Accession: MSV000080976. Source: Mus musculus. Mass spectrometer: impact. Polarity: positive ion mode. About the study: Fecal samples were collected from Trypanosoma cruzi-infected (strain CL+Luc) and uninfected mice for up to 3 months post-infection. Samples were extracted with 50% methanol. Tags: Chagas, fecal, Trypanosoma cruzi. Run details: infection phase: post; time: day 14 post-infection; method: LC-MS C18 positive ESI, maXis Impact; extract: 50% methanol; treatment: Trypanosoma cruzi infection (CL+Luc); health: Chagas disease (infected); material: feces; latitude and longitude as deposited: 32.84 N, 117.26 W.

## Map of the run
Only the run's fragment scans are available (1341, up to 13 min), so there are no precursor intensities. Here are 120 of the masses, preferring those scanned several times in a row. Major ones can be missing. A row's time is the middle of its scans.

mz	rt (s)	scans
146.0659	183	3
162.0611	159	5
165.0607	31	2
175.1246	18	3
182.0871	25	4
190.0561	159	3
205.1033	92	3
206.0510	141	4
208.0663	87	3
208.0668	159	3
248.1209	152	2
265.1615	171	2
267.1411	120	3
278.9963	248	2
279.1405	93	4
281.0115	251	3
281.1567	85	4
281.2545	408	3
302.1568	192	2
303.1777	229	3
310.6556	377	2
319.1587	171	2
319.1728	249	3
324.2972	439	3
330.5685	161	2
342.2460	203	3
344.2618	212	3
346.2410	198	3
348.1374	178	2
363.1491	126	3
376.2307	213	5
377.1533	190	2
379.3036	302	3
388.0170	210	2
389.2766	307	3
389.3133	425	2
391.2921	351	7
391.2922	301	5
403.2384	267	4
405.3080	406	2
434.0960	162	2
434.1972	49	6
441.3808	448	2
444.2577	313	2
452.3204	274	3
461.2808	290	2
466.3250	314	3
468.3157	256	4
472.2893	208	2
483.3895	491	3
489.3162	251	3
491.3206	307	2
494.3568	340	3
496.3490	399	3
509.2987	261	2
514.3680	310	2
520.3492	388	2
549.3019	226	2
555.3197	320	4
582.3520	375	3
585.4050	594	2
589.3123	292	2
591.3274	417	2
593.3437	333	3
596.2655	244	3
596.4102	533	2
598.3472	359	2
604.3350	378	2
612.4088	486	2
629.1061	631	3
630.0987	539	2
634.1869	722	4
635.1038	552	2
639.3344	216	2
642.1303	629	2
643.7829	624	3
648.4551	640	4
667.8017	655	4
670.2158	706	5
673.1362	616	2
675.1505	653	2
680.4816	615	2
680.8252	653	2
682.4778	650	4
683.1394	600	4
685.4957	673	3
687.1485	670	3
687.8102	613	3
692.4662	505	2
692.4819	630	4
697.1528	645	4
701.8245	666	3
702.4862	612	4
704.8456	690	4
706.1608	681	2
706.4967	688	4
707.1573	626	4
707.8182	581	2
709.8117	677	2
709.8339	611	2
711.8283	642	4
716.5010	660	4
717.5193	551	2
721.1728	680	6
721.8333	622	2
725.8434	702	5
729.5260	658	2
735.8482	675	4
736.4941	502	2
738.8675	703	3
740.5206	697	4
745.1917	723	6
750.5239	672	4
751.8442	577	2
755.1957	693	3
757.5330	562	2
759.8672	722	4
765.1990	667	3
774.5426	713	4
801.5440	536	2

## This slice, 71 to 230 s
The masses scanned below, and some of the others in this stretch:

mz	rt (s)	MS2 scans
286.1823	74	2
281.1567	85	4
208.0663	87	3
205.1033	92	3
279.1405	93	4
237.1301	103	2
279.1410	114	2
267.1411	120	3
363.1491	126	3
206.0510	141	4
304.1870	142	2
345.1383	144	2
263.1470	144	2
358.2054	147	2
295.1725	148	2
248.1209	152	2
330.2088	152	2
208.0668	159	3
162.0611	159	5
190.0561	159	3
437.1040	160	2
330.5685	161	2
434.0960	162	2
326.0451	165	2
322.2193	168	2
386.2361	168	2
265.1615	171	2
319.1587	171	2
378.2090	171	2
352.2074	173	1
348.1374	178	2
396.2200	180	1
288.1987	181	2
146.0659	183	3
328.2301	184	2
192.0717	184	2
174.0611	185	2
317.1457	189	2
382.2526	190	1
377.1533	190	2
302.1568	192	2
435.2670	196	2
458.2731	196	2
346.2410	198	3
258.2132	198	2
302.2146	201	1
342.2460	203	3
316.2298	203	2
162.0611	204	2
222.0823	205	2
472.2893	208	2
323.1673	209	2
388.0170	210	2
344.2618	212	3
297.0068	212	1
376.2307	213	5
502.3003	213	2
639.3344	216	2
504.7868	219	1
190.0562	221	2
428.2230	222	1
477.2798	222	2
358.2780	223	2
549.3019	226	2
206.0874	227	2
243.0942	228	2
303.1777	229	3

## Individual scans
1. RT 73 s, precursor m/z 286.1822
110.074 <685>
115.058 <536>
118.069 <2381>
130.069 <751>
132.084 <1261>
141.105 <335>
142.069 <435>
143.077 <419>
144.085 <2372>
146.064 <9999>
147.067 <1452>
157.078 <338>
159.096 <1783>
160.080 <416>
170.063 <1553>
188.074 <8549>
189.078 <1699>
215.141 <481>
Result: Tentative formulas, best first: C15H28NO2S+, score 0.08. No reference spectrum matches.

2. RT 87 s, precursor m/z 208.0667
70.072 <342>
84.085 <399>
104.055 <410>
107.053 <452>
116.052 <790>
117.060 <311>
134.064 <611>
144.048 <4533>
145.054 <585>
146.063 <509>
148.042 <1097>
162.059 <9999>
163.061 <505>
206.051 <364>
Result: Best ion formula, uncertain: C7H14NO4S+. A better scan would help confirm this. Estimated probability 0.51.
Peak assignments:
107.053 C4H11OS+ (loss of C3H3NO3)
116.052 C5H10NS+ (loss of C2H4O4)
134.064 C5H12NOS+ (loss of C2H2O3)
144.048 C6H10NOS+ (loss of CH2O2 + H2O)
146.063 C6H12NOS+ (loss of CH2O3)
162.059 C6H12NO2S+ (loss of CH2O2)

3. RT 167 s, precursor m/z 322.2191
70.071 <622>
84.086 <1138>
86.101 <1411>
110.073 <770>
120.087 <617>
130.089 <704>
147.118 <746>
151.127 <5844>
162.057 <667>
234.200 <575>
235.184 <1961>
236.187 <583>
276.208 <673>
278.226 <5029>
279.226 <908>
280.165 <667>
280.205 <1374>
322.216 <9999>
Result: No formula scored well. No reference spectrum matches.

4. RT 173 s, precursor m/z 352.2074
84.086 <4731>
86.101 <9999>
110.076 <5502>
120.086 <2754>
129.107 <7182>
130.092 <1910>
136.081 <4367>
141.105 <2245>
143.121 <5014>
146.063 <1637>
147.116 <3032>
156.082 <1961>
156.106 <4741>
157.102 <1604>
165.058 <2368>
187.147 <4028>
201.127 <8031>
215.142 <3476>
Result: No formula scored well. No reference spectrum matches.

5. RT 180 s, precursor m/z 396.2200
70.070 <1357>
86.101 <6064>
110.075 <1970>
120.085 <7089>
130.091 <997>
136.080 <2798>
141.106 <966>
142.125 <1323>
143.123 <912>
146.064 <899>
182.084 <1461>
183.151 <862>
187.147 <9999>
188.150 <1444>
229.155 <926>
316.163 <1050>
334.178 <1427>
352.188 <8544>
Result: Best ion formula, uncertain: C24H30NO4+. A better scan would help confirm this. Some main peaks are unassigned, so the spectrum may be mixed.

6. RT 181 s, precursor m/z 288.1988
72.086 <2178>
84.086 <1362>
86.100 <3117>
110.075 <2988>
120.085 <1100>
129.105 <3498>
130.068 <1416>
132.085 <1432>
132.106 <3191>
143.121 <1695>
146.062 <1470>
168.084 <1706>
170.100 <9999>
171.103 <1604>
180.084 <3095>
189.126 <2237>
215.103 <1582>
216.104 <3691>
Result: No formula scored well. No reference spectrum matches.

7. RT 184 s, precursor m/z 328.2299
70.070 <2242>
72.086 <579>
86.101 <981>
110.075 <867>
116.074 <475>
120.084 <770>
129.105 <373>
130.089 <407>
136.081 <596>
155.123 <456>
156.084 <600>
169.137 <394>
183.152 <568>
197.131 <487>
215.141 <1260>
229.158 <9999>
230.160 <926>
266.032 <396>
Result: Best ion formula, uncertain: C21H30NO2+. The call may need more than this one scan. Estimated probability 0.59.
Peak assignments:
229.158 C16H21O+ (loss of C5H9NO)

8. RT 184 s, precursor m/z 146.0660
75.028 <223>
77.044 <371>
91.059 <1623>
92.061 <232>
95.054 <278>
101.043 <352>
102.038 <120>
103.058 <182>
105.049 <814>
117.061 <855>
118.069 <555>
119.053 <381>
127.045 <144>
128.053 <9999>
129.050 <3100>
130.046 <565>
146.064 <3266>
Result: Ion C6H12NOS+, likely [M+H]+ of C6H11NOS; structure open. Estimated probability 0.88.
Peak assignments:
91.059 C4H11S+ (loss of C2HNO)
118.069 C5H12NS+ (loss of CO)
128.053 C6H10NS+ (loss of H2O)
146.064 C6H12NOS+ (precursor)

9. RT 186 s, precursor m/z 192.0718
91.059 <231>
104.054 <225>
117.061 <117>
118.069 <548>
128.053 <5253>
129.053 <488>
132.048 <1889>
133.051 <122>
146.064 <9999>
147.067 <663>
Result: Ion C7H14NO3S+, likely [M+H]+ of C7H13NO3S; structure open. A better scan would help confirm this. Estimated probability 0.80.
Peak assignments:
118.069 C5H12NS+ (loss of C2H2O3)
128.053 C6H10NS+ (loss of CH2O2 + H2O)
132.048 C5H10NOS+ (loss of C2H4O2)
146.064 C6H12NOS+ (loss of CH2O2)
Possible structures for C7H13NO3S [M+H]+ (probability):
N-acetyl-dl-methionine, CSCCC(NC(C)=O)C(=O)O (0.37)
CC(=O)CNC(CCS)C(=O)O (0.03)
not listed (0.60)

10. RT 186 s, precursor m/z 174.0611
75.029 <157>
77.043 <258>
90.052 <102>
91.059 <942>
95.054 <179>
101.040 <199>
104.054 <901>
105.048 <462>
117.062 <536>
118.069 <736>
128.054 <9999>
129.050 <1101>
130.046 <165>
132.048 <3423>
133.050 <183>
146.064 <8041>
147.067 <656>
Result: Comes out with scan 9, and the two masses fit one molecule, C7H13NO3S, as [M+H]+ there and [M+H-H2O]+ here. So this ion is probably C7H12NO2S+.
Peak assignments:
91.059 C4H11S+ (loss of C3HNO2)
104.054 C4H10NS+ (loss of C3H2O2)
118.069 C5H12NS+ (loss of C2O2)
128.054 C6H10NS+ (loss of CH2O2)
132.048 C5H10NOS+ (loss of C2H2O)
146.064 C6H12NOS+ (loss of CO)
Possible structures for C7H13NO3S [M+H-H2O]+ (probability):
N-acetyl-dl-methionine, CSCCC(NC(C)=O)C(=O)O (0.21)
not listed (0.79)

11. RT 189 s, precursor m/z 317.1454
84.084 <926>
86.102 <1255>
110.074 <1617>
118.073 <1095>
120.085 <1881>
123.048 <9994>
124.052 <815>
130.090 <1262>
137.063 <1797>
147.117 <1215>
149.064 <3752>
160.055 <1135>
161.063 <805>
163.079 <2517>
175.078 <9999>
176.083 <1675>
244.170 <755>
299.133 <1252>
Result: Tentative formulas, best first: C16H21N4OS+, score 0.34. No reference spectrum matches.

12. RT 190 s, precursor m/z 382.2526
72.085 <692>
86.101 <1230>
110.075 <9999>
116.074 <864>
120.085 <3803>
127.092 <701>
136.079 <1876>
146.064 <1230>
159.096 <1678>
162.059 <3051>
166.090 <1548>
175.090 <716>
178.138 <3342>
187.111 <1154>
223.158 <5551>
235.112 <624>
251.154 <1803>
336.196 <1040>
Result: No formula scored well. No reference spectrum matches.

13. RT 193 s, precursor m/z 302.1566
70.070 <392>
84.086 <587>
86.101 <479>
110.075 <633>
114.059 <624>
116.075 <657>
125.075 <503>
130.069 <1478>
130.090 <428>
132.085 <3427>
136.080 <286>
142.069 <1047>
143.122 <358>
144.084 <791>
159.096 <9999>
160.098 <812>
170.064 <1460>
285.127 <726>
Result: Tentative formulas, best first: C13H24N3O3S+, score 0.20. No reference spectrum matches.

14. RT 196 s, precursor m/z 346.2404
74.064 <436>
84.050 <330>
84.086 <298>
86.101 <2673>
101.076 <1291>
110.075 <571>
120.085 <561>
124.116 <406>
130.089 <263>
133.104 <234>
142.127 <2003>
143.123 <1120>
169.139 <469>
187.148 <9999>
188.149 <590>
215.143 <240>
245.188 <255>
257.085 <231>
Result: Best ion formula, uncertain: C21H32NO3+. A better scan would help confirm this. Estimated probability 0.74.
Peak assignments:
187.148 C14H19+ (loss of C7H13NO3)

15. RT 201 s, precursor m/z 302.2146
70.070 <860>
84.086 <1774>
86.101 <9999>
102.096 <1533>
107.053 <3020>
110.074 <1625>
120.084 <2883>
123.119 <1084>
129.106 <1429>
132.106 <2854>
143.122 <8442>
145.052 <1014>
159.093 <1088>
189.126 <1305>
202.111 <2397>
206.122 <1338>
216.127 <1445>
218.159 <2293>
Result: No formula scored well. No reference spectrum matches.

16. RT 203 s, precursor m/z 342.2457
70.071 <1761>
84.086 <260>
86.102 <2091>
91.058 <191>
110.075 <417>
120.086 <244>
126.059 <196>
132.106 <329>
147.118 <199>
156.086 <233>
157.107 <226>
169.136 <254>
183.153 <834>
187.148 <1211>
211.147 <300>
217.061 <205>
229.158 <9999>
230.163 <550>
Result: Tentative formulas, best first: C22H32NO2+, score 0.29. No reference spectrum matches.

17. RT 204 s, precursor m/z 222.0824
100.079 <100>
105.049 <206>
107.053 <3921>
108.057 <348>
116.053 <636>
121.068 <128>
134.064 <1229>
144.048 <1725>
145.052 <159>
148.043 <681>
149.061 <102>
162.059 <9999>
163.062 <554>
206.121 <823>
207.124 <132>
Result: Best ion formula, uncertain: C8H16NO4S+. A better scan would help confirm this. Estimated probability 0.66.
Peak assignments:
107.053 C4H11OS+ (loss of C4H5NO3)
116.053 C5H10NS+ (loss of C3H6O4)
134.064 C5H12NOS+ (loss of C3H4O3)
144.048 C6H10NOS+ (loss of C2H6O3)
148.043 C5H10NO2S+ (loss of C3H6O2)
162.059 C6H12NO2S+ (loss of C2H4O2)

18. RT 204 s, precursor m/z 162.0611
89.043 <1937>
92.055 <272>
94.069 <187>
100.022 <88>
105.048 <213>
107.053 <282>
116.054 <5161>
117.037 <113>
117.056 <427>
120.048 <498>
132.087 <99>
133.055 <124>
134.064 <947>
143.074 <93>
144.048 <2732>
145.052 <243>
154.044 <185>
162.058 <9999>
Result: Ion C6H12NO2S+, likely [M+H]+ of C6H11NO2S; structure open. Estimated probability 0.85.
Peak assignments:
89.043 C4H9S+ (loss of C2H3NO2)
107.053 C4H11OS+ (loss of C2HNO)
116.054 C5H10NS+ (loss of CH2O2)
120.048 C4H10NOS+ (loss of C2H2O)
134.064 C5H12NOS+ (loss of CO)
144.048 C6H10NOS+ (loss of H2O)
162.058 C6H12NO2S+ (precursor)

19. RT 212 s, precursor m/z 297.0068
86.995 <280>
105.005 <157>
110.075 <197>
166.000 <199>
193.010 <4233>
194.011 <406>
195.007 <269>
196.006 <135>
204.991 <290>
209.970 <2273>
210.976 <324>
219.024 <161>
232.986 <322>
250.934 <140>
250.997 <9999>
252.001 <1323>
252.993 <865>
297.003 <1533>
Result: Reads as iron adduct ion (FeC8H17O6S+). Estimated probability 0.51.

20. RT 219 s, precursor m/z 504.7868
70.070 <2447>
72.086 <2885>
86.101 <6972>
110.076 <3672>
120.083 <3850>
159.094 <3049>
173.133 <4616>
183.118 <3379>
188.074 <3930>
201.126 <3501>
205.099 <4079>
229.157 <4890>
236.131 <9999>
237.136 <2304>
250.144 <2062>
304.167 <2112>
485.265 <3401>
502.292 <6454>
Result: No formula scored well. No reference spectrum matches.

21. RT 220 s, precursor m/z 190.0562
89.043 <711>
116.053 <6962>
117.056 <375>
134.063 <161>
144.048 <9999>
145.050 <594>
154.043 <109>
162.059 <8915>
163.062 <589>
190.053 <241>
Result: Ion C7H12NO3S+, likely [M+H]+ of C7H11NO3S; structure open. Estimated probability 0.89. Likely class: Carboxylic acids and derivatives.
Peak assignments:
89.043 C4H9S+ (loss of C3H3NO3)
116.053 C5H10NS+ (loss of C2H2O3)
144.048 C6H10NOS+ (loss of CH2O2)
162.059 C6H12NO2S+ (loss of CO)
190.053 C7H12NO3S+ (precursor)

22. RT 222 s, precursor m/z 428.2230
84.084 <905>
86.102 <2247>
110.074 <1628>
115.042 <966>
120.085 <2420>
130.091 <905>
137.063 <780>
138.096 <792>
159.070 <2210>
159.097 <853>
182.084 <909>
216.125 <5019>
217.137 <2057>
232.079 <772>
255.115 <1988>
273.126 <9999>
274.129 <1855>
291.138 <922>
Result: No formula scored well. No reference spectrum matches.

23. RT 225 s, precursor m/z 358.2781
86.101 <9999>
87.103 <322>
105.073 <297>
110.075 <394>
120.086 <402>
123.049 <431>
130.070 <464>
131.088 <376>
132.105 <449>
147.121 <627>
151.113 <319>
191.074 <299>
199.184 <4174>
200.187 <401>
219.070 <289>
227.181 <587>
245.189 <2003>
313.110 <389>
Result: Best ion formula, uncertain: C20H40NO2S+. The call may need more than this one scan. Some main peaks are unassigned, so the spectrum may be mixed.

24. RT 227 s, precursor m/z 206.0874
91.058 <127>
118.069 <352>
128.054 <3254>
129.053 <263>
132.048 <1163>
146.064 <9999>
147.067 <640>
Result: Tentative formulas, best first: C8H16NO3S+, score 0.42. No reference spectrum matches.

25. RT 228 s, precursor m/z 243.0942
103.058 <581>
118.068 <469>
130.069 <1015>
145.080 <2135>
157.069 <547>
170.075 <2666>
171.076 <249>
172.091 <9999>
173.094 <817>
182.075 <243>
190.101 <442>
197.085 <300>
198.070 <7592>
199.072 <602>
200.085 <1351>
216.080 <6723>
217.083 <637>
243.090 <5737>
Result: Tentative formulas, best first: C9H15N4O2S+, score 0.29. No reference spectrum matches.

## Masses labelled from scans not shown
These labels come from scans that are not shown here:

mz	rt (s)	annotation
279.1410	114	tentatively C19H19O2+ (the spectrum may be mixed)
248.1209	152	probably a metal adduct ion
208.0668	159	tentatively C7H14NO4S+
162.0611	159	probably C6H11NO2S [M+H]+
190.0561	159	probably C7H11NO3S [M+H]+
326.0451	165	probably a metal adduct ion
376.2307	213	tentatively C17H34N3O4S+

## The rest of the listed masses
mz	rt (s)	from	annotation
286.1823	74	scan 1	no label
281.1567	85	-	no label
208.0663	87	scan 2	tentatively C7H14NO4S+
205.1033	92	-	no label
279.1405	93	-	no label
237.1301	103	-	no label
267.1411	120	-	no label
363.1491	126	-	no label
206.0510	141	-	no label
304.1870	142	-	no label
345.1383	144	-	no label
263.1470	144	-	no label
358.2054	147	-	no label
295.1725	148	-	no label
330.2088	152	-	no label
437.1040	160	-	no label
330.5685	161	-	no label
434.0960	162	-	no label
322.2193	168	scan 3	no label
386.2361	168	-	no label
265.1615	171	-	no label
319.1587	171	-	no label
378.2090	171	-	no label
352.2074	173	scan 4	no label
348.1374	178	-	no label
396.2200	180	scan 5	tentatively C24H30NO4+ (the spectrum may be mixed)
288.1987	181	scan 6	no label
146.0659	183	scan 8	probably C6H11NOS [M+H]+
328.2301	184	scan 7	tentatively C21H30NO2+
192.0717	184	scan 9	probably C7H13NO3S [M+H]+
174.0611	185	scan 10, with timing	probably [M+H-H2O]+ of the molecule that gives 192.0717 (C7H13NO3S)
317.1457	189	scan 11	no label
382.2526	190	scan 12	no label
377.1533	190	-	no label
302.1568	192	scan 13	no label
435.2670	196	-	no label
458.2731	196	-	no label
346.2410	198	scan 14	tentatively C21H32NO3+
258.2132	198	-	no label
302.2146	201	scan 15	no label
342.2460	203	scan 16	no label
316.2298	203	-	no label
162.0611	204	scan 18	probably C6H11NO2S [M+H]+
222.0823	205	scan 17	tentatively C8H16NO4S+
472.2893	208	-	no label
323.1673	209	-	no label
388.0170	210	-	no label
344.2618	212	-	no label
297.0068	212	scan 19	probably an iron adduct ion
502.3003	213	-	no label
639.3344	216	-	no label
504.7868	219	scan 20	no label
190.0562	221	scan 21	probably C7H11NO3S [M+H]+
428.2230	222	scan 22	no label
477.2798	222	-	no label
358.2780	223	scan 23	tentatively C20H40NO2S+ (the spectrum may be mixed)
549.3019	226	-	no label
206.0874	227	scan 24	no label
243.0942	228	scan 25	no label
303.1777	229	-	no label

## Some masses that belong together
- At 184 s, 2 masses probably come from one molecule, C7H13NO3S: 192.0717 [M+H]+ and 174.0611 [M+H-H2O]+.